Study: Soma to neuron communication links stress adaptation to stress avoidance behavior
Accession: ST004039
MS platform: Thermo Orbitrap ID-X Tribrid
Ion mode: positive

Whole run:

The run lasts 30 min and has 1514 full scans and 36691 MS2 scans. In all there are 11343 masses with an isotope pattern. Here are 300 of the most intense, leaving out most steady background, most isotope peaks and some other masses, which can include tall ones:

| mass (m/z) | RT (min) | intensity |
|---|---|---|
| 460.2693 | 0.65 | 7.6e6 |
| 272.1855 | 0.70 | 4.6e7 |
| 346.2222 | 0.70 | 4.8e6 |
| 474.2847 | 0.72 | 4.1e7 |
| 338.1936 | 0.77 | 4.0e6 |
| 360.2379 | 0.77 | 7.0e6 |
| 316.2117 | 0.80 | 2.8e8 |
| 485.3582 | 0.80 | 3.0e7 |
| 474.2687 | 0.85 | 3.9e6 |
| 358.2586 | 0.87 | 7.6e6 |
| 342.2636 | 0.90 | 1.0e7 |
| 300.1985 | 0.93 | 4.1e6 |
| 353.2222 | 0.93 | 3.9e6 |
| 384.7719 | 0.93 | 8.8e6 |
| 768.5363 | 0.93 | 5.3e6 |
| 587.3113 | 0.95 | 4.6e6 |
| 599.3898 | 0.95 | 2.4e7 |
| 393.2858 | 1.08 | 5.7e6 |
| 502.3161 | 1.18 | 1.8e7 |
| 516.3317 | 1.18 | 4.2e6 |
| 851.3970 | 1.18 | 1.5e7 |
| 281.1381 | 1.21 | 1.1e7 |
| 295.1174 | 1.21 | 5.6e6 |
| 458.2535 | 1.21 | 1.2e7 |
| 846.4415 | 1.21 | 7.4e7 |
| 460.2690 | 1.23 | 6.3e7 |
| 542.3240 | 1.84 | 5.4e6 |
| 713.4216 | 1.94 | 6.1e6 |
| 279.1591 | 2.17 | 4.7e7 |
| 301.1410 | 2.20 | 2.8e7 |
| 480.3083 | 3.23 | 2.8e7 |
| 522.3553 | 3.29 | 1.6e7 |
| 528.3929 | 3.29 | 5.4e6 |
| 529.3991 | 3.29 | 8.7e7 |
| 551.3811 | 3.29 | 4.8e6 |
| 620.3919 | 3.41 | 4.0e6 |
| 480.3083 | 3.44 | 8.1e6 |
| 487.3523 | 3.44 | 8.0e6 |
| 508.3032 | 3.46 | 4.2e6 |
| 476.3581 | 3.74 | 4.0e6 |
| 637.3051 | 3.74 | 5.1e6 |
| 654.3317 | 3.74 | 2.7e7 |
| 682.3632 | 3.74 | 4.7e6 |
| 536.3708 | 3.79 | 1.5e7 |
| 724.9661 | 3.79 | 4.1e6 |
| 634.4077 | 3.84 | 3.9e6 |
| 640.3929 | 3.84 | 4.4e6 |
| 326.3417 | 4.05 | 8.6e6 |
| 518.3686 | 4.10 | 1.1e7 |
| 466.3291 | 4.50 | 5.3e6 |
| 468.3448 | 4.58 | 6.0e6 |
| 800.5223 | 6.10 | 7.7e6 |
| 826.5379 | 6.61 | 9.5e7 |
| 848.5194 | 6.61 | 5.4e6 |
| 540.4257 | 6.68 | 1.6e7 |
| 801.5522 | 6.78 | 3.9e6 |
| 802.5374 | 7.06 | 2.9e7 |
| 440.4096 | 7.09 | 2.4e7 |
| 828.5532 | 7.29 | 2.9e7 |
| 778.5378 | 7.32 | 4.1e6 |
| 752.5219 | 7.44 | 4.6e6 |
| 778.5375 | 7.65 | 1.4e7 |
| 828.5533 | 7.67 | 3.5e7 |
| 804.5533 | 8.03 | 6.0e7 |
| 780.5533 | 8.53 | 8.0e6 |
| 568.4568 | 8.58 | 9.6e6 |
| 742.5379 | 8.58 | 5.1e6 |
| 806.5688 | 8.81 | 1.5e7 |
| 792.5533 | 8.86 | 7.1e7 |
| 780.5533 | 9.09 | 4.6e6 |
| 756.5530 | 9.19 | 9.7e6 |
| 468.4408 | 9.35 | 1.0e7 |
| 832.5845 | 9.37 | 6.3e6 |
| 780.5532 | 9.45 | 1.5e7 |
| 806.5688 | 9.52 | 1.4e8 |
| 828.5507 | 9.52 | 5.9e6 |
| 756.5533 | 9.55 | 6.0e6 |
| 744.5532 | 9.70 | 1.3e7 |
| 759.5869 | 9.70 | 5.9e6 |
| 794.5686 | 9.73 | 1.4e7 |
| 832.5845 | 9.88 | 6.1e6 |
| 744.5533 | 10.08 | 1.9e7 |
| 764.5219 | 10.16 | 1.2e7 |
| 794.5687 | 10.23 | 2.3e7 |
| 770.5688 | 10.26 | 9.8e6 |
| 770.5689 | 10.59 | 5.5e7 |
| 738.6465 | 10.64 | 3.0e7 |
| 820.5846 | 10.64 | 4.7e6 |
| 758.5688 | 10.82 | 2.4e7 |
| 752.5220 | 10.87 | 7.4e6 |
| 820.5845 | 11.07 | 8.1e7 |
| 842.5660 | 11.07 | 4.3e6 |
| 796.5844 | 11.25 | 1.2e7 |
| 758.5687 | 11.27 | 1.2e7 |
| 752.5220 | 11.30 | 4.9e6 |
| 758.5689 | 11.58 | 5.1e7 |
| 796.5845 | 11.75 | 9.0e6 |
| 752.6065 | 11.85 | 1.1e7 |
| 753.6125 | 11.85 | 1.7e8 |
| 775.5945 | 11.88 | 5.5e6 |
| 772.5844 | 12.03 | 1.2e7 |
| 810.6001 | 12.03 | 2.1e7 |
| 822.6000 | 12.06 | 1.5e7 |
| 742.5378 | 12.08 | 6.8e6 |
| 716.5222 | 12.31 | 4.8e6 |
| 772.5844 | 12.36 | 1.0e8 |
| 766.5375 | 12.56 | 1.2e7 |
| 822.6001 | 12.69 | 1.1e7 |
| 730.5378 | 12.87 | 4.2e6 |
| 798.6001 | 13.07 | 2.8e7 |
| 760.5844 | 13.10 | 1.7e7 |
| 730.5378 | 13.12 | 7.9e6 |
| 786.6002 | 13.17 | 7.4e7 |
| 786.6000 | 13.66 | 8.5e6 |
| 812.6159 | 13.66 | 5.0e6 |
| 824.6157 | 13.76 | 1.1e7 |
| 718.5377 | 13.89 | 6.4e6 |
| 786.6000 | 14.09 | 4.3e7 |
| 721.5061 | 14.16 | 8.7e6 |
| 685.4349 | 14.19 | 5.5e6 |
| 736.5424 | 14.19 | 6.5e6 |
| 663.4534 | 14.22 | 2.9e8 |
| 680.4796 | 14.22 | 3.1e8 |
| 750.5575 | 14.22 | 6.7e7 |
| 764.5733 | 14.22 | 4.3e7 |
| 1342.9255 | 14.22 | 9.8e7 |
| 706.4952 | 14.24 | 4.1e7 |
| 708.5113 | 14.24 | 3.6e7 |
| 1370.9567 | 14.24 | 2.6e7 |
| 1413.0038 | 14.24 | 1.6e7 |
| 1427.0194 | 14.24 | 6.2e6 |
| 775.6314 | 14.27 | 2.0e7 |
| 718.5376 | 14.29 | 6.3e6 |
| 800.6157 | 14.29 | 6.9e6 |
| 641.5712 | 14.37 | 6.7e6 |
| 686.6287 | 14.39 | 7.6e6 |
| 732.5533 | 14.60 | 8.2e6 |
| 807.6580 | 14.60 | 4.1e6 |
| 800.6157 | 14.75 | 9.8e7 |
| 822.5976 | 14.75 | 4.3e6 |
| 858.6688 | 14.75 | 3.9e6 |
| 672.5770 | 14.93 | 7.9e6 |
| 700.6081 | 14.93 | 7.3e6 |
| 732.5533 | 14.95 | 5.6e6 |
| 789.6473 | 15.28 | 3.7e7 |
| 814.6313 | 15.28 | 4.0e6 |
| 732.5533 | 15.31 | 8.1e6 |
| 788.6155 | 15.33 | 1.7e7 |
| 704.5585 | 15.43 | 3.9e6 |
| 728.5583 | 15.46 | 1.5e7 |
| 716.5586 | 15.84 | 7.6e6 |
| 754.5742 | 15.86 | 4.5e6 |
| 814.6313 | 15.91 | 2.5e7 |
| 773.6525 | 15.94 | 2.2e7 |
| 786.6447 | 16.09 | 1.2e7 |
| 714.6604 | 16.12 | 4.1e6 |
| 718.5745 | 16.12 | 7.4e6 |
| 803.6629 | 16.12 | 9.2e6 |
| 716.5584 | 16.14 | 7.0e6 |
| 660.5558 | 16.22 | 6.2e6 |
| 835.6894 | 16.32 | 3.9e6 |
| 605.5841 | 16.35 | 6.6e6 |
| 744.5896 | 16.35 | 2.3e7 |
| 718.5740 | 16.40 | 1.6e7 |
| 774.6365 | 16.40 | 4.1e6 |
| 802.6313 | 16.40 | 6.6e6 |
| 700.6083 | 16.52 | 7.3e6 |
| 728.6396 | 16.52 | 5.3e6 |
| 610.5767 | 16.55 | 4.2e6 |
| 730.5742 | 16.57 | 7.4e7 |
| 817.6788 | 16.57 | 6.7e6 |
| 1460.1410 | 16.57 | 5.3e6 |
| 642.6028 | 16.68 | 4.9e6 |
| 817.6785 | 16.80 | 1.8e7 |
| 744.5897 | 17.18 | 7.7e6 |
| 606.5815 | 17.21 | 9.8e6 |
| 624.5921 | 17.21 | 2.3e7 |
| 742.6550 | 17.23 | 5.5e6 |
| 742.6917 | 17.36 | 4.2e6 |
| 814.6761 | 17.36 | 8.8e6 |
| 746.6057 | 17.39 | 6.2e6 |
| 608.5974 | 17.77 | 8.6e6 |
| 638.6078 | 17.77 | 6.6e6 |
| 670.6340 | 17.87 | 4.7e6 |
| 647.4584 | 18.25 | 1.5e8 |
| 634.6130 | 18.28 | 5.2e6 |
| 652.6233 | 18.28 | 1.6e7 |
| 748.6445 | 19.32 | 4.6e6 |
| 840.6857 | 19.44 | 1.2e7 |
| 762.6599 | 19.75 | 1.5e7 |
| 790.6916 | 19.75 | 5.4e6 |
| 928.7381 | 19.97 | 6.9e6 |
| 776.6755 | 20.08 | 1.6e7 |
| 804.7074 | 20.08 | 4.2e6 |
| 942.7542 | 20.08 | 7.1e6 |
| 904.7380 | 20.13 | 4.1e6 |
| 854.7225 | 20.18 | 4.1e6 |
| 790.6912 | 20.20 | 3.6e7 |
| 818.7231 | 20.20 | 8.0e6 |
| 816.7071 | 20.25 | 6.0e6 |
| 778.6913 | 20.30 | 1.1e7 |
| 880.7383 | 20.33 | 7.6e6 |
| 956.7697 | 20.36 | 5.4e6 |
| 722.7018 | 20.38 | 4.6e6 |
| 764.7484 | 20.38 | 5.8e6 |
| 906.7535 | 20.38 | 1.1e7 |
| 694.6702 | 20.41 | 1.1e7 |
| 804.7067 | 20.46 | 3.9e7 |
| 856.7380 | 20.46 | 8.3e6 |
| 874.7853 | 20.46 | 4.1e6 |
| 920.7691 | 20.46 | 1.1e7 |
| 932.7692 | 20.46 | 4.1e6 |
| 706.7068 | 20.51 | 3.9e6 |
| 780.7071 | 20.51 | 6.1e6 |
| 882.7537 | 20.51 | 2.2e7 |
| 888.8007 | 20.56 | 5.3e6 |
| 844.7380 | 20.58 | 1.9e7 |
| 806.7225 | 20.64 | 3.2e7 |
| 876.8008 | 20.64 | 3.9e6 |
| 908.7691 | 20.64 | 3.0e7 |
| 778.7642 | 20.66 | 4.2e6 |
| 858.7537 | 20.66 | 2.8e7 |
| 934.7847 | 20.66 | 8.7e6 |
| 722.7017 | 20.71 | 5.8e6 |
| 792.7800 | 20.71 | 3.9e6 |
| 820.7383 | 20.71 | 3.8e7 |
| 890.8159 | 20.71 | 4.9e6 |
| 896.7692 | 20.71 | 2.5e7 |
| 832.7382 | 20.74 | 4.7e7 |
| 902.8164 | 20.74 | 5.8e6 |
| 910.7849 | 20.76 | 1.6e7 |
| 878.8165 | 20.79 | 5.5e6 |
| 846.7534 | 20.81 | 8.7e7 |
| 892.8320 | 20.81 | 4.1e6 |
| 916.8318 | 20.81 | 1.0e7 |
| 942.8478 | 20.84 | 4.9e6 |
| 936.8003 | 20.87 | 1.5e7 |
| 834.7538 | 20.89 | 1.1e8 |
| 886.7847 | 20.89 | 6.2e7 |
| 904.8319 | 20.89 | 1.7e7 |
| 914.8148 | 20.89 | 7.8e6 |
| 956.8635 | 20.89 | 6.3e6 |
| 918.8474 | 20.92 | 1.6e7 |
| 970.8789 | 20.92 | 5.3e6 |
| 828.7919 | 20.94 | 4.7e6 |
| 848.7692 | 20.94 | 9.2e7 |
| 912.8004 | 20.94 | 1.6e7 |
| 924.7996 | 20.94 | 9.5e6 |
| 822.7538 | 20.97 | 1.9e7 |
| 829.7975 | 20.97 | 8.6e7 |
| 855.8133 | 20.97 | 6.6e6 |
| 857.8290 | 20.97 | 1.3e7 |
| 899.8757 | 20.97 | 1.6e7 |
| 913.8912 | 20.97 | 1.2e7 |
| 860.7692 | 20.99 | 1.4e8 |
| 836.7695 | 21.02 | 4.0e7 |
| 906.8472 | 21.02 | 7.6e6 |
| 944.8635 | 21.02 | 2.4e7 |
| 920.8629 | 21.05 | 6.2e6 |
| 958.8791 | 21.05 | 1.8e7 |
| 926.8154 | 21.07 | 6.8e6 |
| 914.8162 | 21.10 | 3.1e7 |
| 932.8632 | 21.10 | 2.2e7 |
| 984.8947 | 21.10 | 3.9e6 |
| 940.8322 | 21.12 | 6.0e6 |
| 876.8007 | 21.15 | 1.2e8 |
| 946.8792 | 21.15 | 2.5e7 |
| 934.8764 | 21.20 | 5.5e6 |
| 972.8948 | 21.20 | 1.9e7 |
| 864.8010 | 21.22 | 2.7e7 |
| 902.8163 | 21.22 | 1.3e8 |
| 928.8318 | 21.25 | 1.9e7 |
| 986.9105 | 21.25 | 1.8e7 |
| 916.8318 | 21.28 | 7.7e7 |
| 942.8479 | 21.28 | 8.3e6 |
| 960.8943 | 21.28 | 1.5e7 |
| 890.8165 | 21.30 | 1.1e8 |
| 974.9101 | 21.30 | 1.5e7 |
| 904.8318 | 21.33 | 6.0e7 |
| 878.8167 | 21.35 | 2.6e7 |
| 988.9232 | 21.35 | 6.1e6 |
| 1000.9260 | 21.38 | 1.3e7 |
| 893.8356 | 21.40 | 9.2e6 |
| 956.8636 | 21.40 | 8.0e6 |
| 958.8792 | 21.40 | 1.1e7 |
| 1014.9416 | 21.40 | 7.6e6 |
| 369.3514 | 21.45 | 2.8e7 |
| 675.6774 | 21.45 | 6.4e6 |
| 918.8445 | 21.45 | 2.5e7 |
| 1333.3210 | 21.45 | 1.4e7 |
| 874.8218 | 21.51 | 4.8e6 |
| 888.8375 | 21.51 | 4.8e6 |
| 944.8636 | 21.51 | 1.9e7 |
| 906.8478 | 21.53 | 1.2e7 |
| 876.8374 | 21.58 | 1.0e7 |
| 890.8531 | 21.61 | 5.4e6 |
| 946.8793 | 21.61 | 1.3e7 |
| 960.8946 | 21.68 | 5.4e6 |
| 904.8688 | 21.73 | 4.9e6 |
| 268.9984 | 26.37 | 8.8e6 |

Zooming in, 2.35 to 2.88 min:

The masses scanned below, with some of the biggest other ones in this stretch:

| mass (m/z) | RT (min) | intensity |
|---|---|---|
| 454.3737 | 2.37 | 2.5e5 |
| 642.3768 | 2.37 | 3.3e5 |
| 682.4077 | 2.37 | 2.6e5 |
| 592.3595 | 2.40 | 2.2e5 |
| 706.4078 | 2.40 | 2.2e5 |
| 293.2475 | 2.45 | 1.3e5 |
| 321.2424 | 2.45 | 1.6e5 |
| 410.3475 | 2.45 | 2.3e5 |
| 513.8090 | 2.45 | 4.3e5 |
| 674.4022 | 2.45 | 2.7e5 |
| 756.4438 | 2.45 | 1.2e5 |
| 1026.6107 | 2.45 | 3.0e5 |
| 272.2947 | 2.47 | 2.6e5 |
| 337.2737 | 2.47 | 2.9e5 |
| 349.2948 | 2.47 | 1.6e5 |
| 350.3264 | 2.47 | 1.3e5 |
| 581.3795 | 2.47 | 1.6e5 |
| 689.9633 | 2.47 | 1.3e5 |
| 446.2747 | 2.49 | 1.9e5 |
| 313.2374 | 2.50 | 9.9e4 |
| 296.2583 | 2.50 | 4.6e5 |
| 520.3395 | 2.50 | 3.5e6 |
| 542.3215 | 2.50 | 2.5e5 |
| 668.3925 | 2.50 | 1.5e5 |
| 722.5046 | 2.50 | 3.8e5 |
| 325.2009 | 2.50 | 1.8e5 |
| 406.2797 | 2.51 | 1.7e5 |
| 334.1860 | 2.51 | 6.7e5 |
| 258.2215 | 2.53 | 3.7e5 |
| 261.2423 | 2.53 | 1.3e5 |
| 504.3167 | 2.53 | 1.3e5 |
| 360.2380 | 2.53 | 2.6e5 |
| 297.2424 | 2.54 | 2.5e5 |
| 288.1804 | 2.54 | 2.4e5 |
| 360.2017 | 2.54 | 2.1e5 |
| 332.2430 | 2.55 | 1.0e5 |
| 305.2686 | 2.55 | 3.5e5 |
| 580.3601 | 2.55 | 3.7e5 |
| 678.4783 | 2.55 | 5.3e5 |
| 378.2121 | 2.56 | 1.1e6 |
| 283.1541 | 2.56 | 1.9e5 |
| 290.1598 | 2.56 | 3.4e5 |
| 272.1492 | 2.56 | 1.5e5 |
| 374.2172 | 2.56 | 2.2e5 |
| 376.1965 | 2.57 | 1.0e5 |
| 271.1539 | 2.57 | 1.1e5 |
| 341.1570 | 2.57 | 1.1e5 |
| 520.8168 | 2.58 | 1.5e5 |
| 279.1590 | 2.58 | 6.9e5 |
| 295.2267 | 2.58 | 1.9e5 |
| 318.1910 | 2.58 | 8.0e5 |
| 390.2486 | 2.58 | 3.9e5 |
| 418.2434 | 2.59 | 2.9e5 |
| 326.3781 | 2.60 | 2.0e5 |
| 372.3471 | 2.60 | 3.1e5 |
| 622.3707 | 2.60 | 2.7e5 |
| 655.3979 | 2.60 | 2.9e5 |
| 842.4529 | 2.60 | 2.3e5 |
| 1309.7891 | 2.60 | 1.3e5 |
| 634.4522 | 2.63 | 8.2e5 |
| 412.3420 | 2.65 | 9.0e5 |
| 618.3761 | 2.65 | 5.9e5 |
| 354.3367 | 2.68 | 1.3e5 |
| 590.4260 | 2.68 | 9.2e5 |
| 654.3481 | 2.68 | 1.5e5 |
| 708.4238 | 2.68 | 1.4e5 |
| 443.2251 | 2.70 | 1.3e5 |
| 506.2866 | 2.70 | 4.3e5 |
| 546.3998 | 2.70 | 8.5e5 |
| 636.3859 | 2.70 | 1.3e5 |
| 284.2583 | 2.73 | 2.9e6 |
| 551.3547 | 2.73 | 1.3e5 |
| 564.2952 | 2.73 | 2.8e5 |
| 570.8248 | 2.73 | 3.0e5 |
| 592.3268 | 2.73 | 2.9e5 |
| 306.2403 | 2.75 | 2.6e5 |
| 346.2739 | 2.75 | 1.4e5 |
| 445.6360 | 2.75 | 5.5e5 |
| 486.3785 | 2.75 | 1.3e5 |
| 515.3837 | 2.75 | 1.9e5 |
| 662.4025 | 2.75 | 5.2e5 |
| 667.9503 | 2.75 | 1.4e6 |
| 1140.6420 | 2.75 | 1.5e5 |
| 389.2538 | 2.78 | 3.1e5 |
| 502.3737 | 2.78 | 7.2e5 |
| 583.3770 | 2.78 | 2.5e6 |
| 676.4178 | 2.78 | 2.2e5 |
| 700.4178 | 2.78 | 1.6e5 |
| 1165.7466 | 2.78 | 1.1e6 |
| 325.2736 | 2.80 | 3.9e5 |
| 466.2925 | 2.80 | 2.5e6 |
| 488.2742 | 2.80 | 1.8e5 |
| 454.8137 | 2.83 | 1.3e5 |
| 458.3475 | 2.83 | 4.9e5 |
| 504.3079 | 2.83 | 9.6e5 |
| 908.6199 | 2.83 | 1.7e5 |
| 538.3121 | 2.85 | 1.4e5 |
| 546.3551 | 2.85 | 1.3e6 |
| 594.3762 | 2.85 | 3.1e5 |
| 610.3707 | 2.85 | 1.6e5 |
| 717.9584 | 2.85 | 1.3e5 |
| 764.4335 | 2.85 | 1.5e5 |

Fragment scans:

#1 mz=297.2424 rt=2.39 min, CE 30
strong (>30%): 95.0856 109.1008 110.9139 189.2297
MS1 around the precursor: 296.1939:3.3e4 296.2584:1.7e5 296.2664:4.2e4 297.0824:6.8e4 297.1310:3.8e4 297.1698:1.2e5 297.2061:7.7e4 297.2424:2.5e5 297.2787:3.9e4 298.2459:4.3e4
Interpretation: Ion formula C18H33O3+; adduct and structure open.
Peak assignments: 109.1008 C8H13+ (loss of C10H20O3); 95.0856 C7H11+

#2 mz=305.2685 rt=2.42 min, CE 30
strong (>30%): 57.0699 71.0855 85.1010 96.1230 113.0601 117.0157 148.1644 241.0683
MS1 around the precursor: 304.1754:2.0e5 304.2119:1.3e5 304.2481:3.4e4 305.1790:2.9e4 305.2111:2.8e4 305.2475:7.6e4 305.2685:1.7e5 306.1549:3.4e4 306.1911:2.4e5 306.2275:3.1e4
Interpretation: Ion C17H37O4+, likely [M+H]+ of C17H36O4; structure open. The spectrum may be mixed.
Peak assignments: 113.0601 C6H9O2+; 85.1010 C6H13+; 71.0855 C5H11+; 57.0699 C4H9+
Chance of each structure for C17H36O4 [M+H]+: 2-[2-(2-undecoxyethoxy)ethoxy]ethanol, CCCCCCCCCCCOCCOCCOCCO, p=0.26; 2-[2-[2-(8-methyldecoxy)ethoxy]ethoxy]ethanol, CCC(C)CCCCCCCOCCOCCOCCO, p=0.08; 3-(2-dodecoxyethoxy)propane-1,2-diol, CCCCCCCCCCCCOCCOCC(O)CO, p=0.03; 2-[2-[2-(9-methyldecoxy)ethoxy]ethoxy]ethanol, CC(C)CCCCCCCCOCCOCCOCCO, p=0.03; none of these, p=0.60

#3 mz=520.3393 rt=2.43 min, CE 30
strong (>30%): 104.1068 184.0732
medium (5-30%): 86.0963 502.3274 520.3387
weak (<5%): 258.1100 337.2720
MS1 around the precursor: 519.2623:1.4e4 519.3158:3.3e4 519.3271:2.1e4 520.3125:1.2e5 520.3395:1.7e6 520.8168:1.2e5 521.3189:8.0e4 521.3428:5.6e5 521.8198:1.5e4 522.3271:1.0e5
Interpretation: Fragments are those of a lysophosphatidylcholine. Mass fits LPC 18:2, C26H50NO7P, as [M+H]+. Double-bond position and branching are not determined.
Peak assignments: 520.3387 C26H51NO7P+ precursor; 502.3274 C26H49NO6P+ (loss of H2O); 184.0732 C5H15NO4P+; 104.1068 C5H14NO+; 86.0963 C5H12N+

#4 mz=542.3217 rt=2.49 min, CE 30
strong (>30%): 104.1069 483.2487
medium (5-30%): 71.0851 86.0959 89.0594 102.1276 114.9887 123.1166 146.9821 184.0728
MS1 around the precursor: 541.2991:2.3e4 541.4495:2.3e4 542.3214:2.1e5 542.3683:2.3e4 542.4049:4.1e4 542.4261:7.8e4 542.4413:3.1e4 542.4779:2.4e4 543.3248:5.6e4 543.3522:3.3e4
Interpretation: Elutes with scan 3, and the two masses fit one molecule, C26H50NO7P, as [M+H]+ there and [M+Na]+ here. That would make the ion C26H50NNaO7P+.
Peak assignments: 483.2487 C23H41NaO7P+ (loss of C3H9N); 146.9821 C2H5NaO4P+; 123.1166 C9H15+; 104.1069 C5H14NO+; 102.1276 C6H16N+; 86.0959 C5H12N+; 71.0851 C5H11+

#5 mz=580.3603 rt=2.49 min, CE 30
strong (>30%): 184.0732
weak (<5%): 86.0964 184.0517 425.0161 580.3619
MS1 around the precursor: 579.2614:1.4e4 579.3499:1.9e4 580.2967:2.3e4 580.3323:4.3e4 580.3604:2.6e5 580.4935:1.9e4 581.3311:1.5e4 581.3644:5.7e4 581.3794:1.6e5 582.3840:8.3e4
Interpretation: Tentatively the lipid PC 20:1;O (C28H54NO9P, [M+H]+). A better scan would help confirm this.
Peak assignments: 580.3619 C28H55NO9P+ precursor; 184.0732 C5H15NO4P+

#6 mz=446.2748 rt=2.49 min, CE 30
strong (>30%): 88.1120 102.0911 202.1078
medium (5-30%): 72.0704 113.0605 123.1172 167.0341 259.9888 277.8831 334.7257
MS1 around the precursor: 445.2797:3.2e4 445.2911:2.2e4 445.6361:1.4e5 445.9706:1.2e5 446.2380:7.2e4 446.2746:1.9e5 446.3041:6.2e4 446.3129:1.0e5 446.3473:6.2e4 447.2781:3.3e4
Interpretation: Small ions: 102.0911 C5H12NO+, 88.1120 C5H14N+. The spectrum may be mixed.

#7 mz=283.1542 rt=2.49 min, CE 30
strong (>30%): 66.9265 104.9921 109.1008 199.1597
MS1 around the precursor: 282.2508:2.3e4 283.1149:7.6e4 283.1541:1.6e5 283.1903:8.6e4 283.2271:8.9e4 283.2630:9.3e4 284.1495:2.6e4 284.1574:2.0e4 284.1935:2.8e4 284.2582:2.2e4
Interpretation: Tentative composition C15H23O5+. A better scan would help confirm this. Much of the strong signal is not assigned to this ion. The spectrum may be mixed.

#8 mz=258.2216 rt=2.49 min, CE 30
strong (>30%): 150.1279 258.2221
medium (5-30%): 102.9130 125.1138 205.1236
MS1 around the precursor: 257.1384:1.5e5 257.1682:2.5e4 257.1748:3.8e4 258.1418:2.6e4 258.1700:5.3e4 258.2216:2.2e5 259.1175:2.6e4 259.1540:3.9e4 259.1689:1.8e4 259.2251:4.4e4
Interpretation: Tentative composition C18H28N+.
Peak assignments: 258.2221 C18H28N+ precursor; 150.1279 C10H16N+ (loss of C8H12)

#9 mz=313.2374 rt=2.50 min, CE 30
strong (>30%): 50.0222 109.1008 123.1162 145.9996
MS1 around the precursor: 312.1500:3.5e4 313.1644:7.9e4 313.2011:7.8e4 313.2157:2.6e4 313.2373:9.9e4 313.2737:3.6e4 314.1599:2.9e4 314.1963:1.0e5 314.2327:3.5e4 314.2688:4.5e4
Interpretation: Tentative composition C18H33O4+. The spectrum may be mixed.
Peak assignments: 123.1162 C9H15+ (loss of C9H18O4); 109.1008 C8H13+

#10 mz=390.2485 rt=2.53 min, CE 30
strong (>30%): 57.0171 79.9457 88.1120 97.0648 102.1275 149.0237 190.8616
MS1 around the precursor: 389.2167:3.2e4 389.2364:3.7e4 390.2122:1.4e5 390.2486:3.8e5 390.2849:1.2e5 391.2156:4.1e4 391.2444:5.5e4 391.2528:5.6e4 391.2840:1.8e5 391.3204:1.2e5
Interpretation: Tentative composition C19H36NO7+. A better scan would help confirm this.
Peak assignments: 149.0237 C8H5O3+; 102.1275 C6H16N+; 97.0648 C6H9O+; 88.1120 C5H14N+

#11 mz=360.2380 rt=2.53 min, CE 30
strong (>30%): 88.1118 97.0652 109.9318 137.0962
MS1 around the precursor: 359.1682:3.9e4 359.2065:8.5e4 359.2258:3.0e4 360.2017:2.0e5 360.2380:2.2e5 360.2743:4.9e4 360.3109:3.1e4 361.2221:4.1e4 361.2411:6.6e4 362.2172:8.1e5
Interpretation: Tentative composition C18H34NO6+. The spectrum may be mixed.
Peak assignments: 137.0962 C9H13O+; 97.0652 C6H9O+; 88.1118 C5H14N+

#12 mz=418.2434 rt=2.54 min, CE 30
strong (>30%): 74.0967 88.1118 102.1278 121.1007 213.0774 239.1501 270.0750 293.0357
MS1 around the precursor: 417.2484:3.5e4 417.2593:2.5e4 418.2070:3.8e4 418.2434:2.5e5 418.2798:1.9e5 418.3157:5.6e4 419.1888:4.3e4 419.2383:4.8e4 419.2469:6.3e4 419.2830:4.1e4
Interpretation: Tentative composition C20H36NO8+. A better scan would help confirm this. The spectrum may be mixed.
Peak assignments: 213.0774 C13H11NO2+•; 121.1007 C9H13+; 102.1278 C6H16N+; 88.1118 C5H14N+; 74.0967 C4H12N+

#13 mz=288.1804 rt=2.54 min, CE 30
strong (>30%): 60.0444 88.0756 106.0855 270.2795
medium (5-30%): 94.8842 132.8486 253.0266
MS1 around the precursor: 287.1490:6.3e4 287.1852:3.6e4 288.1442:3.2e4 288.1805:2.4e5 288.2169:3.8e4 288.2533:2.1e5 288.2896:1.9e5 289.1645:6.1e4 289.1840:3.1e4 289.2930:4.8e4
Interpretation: Tentative composition C14H26NO5+. The spectrum may be mixed.
Peak assignments: 106.0855 C4H12NO2+ (loss of C10H14O3); 88.0756 C4H10NO+; 60.0444 C2H6NO+

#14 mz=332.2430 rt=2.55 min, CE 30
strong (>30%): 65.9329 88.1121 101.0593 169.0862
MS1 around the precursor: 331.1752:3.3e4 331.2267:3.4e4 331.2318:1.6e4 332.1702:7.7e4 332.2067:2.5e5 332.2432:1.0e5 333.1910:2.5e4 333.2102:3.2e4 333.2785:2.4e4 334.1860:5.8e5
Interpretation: Ion formula C17H34NO5+; adduct and structure open.
Peak assignments: 169.0862 C9H13O3+; 101.0593 C5H9O2+; 88.1121 C5H14N+

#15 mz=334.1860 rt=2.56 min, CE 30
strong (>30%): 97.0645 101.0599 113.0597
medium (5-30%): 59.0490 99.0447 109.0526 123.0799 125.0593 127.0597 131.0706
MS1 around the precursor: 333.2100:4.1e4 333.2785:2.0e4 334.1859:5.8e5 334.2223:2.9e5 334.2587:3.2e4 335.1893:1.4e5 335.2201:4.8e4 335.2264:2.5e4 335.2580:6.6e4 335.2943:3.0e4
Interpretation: Ion formula C15H28NO7+; adduct and structure open. A better scan would help confirm this.
Peak assignments: 131.0706 C6H11O3+; 125.0593 C7H9O2+; 123.0799 C8H11O+; 113.0597 C6H9O2+; 101.0599 C5H9O2+; 99.0447 C5H7O2+; 97.0645 C6H9O+; 59.0490 C3H7O+

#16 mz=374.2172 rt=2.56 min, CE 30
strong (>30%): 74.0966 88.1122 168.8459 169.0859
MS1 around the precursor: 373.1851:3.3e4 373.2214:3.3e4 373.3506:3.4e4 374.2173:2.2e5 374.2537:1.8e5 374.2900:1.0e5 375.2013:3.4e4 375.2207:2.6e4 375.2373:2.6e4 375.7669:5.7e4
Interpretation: Tentative composition C18H32NO7+. A better scan would help confirm this. The spectrum may be mixed.
Peak assignments: 169.0859 C9H13O3+; 88.1122 C5H14N+; 74.0966 C4H12N+

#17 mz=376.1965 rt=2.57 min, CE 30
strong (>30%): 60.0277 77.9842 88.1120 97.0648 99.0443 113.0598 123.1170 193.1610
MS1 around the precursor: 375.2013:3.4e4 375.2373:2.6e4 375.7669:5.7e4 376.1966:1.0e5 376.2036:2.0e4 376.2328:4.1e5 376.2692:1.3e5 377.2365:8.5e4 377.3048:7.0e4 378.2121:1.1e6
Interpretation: Tentative composition C17H30NO8+. The spectrum may be mixed.
Peak assignments: 123.1170 C9H15+; 113.0598 C6H9O2+; 99.0443 C5H7O2+; 97.0648 C6H9O+; 88.1120 C5H14N+

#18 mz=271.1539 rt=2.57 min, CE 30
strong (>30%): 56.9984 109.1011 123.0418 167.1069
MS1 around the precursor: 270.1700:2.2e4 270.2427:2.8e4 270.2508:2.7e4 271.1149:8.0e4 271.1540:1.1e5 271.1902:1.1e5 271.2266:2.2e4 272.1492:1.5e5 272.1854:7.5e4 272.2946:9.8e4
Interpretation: Tentative composition C14H23O5+. Another ion of the same compound would help confirm this. The spectrum may be mixed.
Peak assignments: 167.1069 C10H15O2+ (loss of C4H8O3); 109.1011 C8H13+ (loss of C6H10O5)

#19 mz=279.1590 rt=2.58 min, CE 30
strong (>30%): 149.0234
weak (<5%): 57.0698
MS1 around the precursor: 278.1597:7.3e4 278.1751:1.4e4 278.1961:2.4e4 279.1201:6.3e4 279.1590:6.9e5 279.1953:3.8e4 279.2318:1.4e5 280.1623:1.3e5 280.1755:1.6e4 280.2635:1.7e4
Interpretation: Tentatively Dibutyl phthalate, CCCCOC(=O)c1ccccc1C(=O)OCCCC or a related isomer (C16H22O4, [M+H]+). Likely class: Benzene and substituted derivatives.
Peak assignments: 149.0234 C8H5O3+ (loss of C8H18O)

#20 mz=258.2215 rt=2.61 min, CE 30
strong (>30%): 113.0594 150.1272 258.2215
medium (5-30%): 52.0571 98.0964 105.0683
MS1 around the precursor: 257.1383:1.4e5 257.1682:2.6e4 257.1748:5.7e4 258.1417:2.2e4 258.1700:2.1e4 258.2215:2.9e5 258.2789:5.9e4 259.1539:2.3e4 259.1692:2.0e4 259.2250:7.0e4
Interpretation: Ion formula C18H28N+; adduct and structure open.
Peak assignments: 258.2215 C18H28N+ precursor; 150.1272 C10H16N+ (loss of C8H12); 98.0964 C6H12N+ (loss of C12H16)

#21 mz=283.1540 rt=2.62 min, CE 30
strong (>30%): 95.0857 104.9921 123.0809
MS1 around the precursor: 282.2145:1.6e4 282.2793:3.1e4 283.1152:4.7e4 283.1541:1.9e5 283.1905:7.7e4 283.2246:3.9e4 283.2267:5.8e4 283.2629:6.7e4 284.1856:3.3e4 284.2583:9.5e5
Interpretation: Tentative composition C15H23O5+. The spectrum may be mixed.
Peak assignments: 123.0809 C8H11O+ (loss of C7H12O4); 95.0857 C7H11+ (loss of C8H12O5)

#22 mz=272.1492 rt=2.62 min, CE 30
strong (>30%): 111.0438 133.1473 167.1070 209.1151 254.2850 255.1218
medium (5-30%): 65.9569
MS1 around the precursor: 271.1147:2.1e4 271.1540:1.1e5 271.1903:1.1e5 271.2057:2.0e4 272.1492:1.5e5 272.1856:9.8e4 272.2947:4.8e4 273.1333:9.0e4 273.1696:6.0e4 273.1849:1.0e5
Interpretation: Ion C13H22NO5+, likely [M+NH4]+ of C13H18O5; structure open. A better scan would help confirm this. The spectrum may be mixed.
Peak assignments: 255.1218 C13H19O5+ (loss of NH3); 167.1070 C10H15O2+ (loss of C3H7NO3); 111.0438 C6H7O2+ (loss of C7H15NO3)

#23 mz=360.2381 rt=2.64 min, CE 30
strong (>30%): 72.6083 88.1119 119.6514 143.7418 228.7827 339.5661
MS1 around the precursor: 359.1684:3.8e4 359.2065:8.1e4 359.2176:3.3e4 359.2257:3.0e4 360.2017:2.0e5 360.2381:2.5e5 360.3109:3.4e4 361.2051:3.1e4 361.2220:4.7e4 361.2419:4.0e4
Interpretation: Ion formula C18H34NO6+; adduct and structure open. A better scan would help confirm this. Much of the strong signal is not assigned to this ion. The spectrum may be mixed.

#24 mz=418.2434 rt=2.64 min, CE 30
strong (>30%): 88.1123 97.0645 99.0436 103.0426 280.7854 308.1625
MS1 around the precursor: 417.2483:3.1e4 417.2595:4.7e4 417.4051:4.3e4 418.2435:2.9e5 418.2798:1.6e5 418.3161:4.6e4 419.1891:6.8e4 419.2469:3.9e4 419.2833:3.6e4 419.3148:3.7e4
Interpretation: Tentative composition C20H36NO8+. A better scan would help confirm this.
Peak assignments: 99.0436 C5H7O2+; 97.0645 C6H9O+; 88.1123 C5H14N+

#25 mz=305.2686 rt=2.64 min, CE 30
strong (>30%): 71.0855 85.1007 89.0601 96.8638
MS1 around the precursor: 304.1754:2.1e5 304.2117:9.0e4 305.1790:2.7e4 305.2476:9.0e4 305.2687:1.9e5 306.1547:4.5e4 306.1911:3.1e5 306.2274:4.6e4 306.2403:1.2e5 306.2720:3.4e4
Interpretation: Ion C17H37O4+, likely [M+H]+ of C17H36O4; structure open.
Peak assignments: 85.1007 C6H13+; 71.0855 C5H11+
Chance of each structure for C17H36O4 [M+H]+: 2-[2-(2-undecoxyethoxy)ethoxy]ethanol, CCCCCCCCCCCOCCOCCOCCO, p=0.26; none of these, p=0.74

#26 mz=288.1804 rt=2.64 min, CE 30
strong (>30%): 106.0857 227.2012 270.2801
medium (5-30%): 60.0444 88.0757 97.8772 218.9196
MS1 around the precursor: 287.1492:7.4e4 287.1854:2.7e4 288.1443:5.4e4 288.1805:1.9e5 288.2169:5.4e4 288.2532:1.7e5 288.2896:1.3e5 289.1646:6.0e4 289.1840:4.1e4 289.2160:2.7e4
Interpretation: Tentative composition C14H26NO5+. The spectrum may be mixed.
Peak assignments: 106.0857 C4H12NO2+ (loss of C10H14O3); 88.0757 C4H10NO+; 60.0444 C2H6NO+

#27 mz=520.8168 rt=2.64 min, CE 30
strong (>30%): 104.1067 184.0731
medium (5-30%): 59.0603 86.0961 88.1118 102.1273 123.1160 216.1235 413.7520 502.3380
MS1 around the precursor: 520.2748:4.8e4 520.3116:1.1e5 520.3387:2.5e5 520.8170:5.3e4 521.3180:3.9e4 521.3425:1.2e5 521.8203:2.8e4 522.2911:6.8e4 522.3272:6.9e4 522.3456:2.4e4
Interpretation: Small ions: 104.1067 C5H14NO+, 102.1273 C6H16N+, 88.1118 C5H14N+, 86.0961 C5H12N+, 59.0603 C2H7N2+. Commonly read as 104.1067 (choline), though other structures fit. The spectrum may be mixed.

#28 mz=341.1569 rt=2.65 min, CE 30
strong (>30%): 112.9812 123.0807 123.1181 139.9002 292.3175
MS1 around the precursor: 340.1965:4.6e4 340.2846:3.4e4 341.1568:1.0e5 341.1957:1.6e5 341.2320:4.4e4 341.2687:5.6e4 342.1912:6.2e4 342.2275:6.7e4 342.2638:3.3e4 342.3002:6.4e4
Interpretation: Ion formula C15H26NaO7+; adduct and structure open. Another ion of the same compound would help confirm this. The spectrum may be mixed.

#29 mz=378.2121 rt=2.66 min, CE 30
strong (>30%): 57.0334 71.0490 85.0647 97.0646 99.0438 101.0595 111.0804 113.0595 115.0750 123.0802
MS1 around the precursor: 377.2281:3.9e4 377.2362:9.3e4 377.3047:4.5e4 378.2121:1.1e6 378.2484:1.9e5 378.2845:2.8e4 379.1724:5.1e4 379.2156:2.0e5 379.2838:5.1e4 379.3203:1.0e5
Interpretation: Ion formula C17H32NO8+; adduct and structure open.
Peak assignments: 123.0802 C8H11O+; 115.0750 C6H11O2+; 113.0595 C6H9O2+; 111.0804 C7H11O+; 101.0595 C5H9O2+; 99.0438 C5H7O2+; 97.0646 C6H9O+; 85.0647 C5H9O+; 71.0490 C4H7O+; 57.0334 C3H5O+

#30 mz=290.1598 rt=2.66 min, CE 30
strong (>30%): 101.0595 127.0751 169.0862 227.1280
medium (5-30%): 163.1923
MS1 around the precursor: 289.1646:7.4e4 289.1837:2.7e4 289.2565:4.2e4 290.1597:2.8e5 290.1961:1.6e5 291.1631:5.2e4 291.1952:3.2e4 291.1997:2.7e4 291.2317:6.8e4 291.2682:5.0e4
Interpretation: Tentative composition C13H24NO6+.
Peak assignments: 227.1280 C12H19O4+ (loss of CH5NO2); 169.0862 C9H13O3+ (loss of C4H11NO3); 127.0751 C7H11O2+ (loss of C6H13NO4); 101.0595 C5H9O2+ (loss of C8H15NO4)
Chance of each structure for C13H23NO6 [M+H]+: diethyl 2-[(2S)-4-methyl-1-nitropentan-2-yl]propanedioate, CCOC(=O)C(C(=O)OCC)C(CC(C)C)C[N+](=O)[O-], p=0.22; none of these, p=0.78

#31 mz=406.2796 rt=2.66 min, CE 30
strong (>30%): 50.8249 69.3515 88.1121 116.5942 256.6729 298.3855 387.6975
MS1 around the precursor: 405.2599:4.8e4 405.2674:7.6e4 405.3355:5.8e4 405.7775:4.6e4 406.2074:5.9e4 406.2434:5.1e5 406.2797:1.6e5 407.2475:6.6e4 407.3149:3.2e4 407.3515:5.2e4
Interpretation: Tentative composition C20H40NO7+. Another ion of the same compound would help confirm this. Much of the strong signal is not assigned to this ion. The spectrum may be mixed.

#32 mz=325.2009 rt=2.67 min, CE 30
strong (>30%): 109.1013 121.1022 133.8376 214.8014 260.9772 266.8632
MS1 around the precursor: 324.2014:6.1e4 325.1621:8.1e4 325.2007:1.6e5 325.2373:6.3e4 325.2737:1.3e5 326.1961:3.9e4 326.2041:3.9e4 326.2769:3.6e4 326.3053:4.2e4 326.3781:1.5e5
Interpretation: Ion formula C18H29O5+; adduct and structure open. A better scan would help confirm this. The spectrum may be mixed.

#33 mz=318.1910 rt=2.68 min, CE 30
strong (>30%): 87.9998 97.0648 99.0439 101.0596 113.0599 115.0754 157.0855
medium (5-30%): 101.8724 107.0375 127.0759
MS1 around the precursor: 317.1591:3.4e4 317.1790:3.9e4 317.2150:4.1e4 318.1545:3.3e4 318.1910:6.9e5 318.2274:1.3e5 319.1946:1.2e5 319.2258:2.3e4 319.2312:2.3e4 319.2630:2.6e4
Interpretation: Ion C15H28NO6+, likely [M+NH4]+ of C15H24O6; structure open.
Peak assignments: 157.0855 C8H13O3+ (loss of C7H15NO3); 127.0759 C7H11O2+ (loss of C8H17NO4); 115.0754 C6H11O2+; 113.0599 C6H9O2+; 101.0596 C5H9O2+; 99.0439 C5H7O2+; 97.0648 C6H9O+

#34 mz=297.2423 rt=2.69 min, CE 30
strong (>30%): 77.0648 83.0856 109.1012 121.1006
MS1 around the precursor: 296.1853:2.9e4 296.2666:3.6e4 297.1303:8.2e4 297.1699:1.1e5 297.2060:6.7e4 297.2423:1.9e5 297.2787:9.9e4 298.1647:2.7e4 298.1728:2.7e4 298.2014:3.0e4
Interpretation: Ion formula C18H33O3+; adduct and structure open.
Peak assignments: 121.1006 C9H13+ (loss of C9H20O3); 109.1012 C8H13+ (loss of C10H20O3); 83.0856 C6H11+
Chance of each structure for C18H32O3 [M+H]+: 2,2-bis(3,5-dimethylcyclohexyl)-2-hydroxyacetic acid, CC1CC(C)CC(C(O)(C(=O)O)C2CC(C)CC(C)C2)C1, p=0.08; CCCC1(CCC)OC1CCC=CCCCCOC(C)=O (in silico), p=0.04; none of these, p=0.88

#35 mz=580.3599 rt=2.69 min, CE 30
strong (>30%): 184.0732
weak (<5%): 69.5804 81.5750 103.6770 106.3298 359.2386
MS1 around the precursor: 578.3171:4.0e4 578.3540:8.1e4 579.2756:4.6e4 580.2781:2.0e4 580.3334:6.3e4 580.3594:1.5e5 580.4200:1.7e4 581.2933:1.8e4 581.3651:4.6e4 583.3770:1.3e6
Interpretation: Ion C28H55NO9P+, likely [M+H]+ of C28H54NO9P; structure open. Likely class: Glycerophospholipids. A better scan would help confirm this.
Peak assignments: 184.0732 C5H15NO4P+

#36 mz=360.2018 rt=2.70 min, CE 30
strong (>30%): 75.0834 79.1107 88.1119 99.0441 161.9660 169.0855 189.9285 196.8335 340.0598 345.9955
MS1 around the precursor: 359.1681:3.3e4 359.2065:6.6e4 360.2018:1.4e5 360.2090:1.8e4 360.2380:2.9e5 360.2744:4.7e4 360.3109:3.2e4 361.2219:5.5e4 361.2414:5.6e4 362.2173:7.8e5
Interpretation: Tentative composition C17H30NO7+. A better scan would help confirm this. Much of the strong signal is not assigned to this ion. The spectrum may be mixed.

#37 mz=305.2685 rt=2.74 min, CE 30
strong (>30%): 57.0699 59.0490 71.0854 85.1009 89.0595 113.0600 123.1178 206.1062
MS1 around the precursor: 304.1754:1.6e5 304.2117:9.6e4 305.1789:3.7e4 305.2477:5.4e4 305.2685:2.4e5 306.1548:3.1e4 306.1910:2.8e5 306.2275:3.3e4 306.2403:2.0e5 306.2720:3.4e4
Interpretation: Ion C17H37O4+, likely [M+H]+ of C17H36O4; structure open. Likely class: Organooxygen compounds.
Peak assignments: 113.0600 C6H9O2+; 85.1009 C6H13+; 71.0854 C5H11+; 59.0490 C3H7O+; 57.0699 C4H9+
Chance of each structure for C17H36O4 [M+H]+: 2-[2-(2-undecoxyethoxy)ethoxy]ethanol, CCCCCCCCCCCOCCOCCOCCO, p=0.17; 2-[2-[2-(8-methyldecoxy)ethoxy]ethoxy]ethanol, CCC(C)CCCCCCCOCCOCCOCCO, p=0.13; none of these, p=0.70

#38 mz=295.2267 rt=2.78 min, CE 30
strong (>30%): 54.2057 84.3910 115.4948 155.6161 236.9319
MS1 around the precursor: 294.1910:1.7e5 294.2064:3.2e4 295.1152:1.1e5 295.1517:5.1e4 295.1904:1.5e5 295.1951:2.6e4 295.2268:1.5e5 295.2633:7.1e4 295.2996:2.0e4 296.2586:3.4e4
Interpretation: Tentative composition C18H31O3+. A better scan would help confirm this. The spectrum may be mixed.

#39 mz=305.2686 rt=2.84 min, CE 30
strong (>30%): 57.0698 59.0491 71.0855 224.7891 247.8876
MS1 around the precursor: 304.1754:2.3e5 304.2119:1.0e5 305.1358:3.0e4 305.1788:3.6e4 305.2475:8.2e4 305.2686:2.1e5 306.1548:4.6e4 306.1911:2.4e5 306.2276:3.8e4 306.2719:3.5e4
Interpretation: Ion formula C17H37O4+; adduct and structure open. Likely class: Organooxygen compounds.
Peak assignments: 71.0855 C5H11+; 59.0491 C3H7O+; 57.0698 C4H9+
Chance of each structure for C17H36O4 [M+H]+: 2-[2-(2-undecoxyethoxy)ethoxy]ethanol, CCCCCCCCCCCOCCOCCOCCO, p=0.19; none of these, p=0.81

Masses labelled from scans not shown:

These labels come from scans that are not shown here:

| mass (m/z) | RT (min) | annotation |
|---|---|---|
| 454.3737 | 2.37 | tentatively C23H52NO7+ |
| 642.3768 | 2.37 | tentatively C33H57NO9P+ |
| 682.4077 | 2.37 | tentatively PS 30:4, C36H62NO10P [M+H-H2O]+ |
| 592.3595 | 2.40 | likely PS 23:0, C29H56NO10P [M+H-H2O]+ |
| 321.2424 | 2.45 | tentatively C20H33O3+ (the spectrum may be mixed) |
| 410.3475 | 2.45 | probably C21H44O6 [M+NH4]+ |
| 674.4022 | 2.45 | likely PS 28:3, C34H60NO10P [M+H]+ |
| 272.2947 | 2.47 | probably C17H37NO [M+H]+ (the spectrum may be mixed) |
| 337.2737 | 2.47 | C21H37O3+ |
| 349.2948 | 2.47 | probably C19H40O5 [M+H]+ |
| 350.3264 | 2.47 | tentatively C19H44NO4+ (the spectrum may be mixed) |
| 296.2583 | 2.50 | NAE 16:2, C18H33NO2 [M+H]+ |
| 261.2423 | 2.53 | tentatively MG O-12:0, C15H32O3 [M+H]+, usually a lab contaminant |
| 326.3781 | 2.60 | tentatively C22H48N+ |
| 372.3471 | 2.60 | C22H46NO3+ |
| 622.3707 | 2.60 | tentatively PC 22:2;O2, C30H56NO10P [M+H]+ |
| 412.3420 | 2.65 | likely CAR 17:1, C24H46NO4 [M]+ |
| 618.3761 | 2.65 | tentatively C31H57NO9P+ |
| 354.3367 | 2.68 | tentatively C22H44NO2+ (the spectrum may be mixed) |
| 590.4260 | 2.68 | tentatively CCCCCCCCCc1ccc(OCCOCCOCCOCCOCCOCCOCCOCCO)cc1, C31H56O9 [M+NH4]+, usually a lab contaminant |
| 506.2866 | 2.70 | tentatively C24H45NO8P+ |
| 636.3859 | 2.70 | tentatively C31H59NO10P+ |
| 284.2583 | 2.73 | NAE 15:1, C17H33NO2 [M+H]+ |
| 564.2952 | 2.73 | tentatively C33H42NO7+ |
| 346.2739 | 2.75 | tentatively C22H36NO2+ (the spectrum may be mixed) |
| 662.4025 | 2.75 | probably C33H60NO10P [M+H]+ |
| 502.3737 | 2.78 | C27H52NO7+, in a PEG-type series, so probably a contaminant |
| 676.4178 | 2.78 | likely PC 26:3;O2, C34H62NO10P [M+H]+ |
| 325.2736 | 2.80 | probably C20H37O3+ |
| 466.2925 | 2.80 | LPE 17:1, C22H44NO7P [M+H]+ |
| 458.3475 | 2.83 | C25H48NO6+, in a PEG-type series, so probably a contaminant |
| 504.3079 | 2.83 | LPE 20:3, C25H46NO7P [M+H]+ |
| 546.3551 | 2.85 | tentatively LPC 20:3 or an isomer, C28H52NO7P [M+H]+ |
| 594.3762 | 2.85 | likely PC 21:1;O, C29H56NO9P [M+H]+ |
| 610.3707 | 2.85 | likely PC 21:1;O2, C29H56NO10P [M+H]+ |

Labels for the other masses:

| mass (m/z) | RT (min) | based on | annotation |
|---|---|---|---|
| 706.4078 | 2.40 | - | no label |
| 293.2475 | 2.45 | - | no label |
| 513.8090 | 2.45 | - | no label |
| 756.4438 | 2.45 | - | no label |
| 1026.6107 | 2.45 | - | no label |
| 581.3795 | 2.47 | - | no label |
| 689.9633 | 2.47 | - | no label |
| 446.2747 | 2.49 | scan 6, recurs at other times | no label (perhaps background, or a peak's tail) |
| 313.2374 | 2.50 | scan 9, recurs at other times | tentatively C18H33O4+ (the spectrum may be mixed) (perhaps background, or a peak's tail) |
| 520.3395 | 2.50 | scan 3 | LPC 18:2, C26H50NO7P [M+H]+ |
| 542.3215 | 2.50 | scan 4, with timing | probably [M+Na]+ of the molecule that gives 520.3395 (LPC 18:2) |
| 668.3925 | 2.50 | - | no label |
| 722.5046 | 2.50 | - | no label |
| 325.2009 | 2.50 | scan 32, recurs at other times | probably C18H29O5+ (the spectrum may be mixed) (perhaps background, or a peak's tail) |
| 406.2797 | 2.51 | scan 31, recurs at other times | tentatively C20H40NO7+ (the spectrum may be mixed) (perhaps background, or a peak's tail) |
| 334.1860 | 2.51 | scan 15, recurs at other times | probably C15H28NO7+ (perhaps background, or a peak's tail) |
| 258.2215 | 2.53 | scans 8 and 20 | tentatively C18H28N+ |
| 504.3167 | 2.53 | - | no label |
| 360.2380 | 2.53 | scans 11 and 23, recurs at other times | tentatively C18H34NO6+ (the spectrum may be mixed) (perhaps background, or a peak's tail) |
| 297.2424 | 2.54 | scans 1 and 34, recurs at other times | C18H33O3+ (perhaps background, or a peak's tail) |
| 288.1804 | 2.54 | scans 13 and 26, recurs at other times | tentatively C14H26NO5+ (the spectrum may be mixed) (perhaps background, or a peak's tail) |
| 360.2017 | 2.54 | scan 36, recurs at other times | tentatively C17H30NO7+ (the spectrum may be mixed) (perhaps background, or a peak's tail) |
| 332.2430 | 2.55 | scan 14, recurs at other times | C17H34NO5+ (perhaps background, or a peak's tail) |
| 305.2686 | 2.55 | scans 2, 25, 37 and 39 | probably C17H36O4 [M+H]+ (the spectrum may be mixed) |
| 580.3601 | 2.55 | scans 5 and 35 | tentatively PC 20:1;O, C28H54NO9P [M+H]+ |
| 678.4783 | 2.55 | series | probably a PEG-type polymer or detergent, one of a series with steps of C2H4O |
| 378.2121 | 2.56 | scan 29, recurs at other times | C17H32NO8+ (perhaps background, or a peak's tail) |
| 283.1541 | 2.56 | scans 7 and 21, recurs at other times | tentatively C15H23O5+ (the spectrum may be mixed) (perhaps background, or a peak's tail) |
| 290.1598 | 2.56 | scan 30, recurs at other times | tentatively C13H24NO6+ (perhaps background, or a peak's tail) |
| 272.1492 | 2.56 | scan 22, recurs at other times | probably C13H18O5 [M+NH4]+ (the spectrum may be mixed) (perhaps background, or a peak's tail) |
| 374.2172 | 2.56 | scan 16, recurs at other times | tentatively C18H32NO7+ (the spectrum may be mixed) (perhaps background, or a peak's tail) |
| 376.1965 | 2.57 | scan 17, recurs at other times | tentatively C17H30NO8+ (the spectrum may be mixed) (perhaps background, or a peak's tail) |
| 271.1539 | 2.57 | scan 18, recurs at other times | tentatively C14H23O5+ (the spectrum may be mixed) (perhaps background, or a peak's tail) |
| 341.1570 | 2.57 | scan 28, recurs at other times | probably C15H26NaO7+ (the spectrum may be mixed) (perhaps background, or a peak's tail) |
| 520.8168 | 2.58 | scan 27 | no label |
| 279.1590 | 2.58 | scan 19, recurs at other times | tentatively Dibutyl phthalate or an isomer, C16H22O4 [M+H]+, usually a lab contaminant (perhaps background, or a peak's tail) |
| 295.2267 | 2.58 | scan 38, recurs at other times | tentatively C18H31O3+ (the spectrum may be mixed) (perhaps background, or a peak's tail) |
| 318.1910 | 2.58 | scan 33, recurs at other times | probably C15H24O6 [M+NH4]+ (perhaps background, or a peak's tail) |
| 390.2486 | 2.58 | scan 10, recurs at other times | tentatively C19H36NO7+ (perhaps background, or a peak's tail) |
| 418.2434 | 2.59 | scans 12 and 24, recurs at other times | tentatively C20H36NO8+ (the spectrum may be mixed) (perhaps background, or a peak's tail) |
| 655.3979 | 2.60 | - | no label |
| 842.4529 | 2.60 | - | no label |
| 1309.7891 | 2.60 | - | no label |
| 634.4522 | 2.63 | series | probably a PEG-type polymer or detergent, one of a series with steps of C2H4O |
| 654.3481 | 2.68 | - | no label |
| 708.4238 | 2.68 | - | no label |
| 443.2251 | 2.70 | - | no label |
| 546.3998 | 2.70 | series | probably a PEG-type polymer or detergent, one of a series with steps of C2H4O |
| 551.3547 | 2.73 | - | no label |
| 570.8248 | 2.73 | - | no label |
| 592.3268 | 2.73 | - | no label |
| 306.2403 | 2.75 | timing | probably [M+Na]+ of the molecule that gives 284.2583 (NAE 15:1) |
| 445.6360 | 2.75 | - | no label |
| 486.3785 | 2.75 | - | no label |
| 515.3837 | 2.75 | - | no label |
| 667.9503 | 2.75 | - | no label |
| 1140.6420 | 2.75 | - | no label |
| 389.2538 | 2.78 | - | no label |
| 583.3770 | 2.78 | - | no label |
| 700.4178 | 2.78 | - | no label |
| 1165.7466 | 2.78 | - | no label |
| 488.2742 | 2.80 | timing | probably [M+Na]+ of the molecule that gives 466.2925 (LPE 17:1) |
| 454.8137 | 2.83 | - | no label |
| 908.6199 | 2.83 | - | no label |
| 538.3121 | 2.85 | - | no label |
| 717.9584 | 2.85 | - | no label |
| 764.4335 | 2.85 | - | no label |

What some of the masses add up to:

- At 2.50 min, 2 masses probably come from one molecule, LPC 18:2 (C26H50NO7P): 520.3395 [M+H]+ and 542.3215 [M+Na]+.
- At 2.73 min, 2 masses probably come from one molecule, NAE 15:1 (C17H33NO2): 284.2583 [M+H]+ and 306.2403 [M+Na]+.
- At 2.80 min, 2 masses probably come from one molecule, LPE 17:1 (C22H44NO7P): 466.2925 [M+H]+ and 488.2742 [M+Na]+.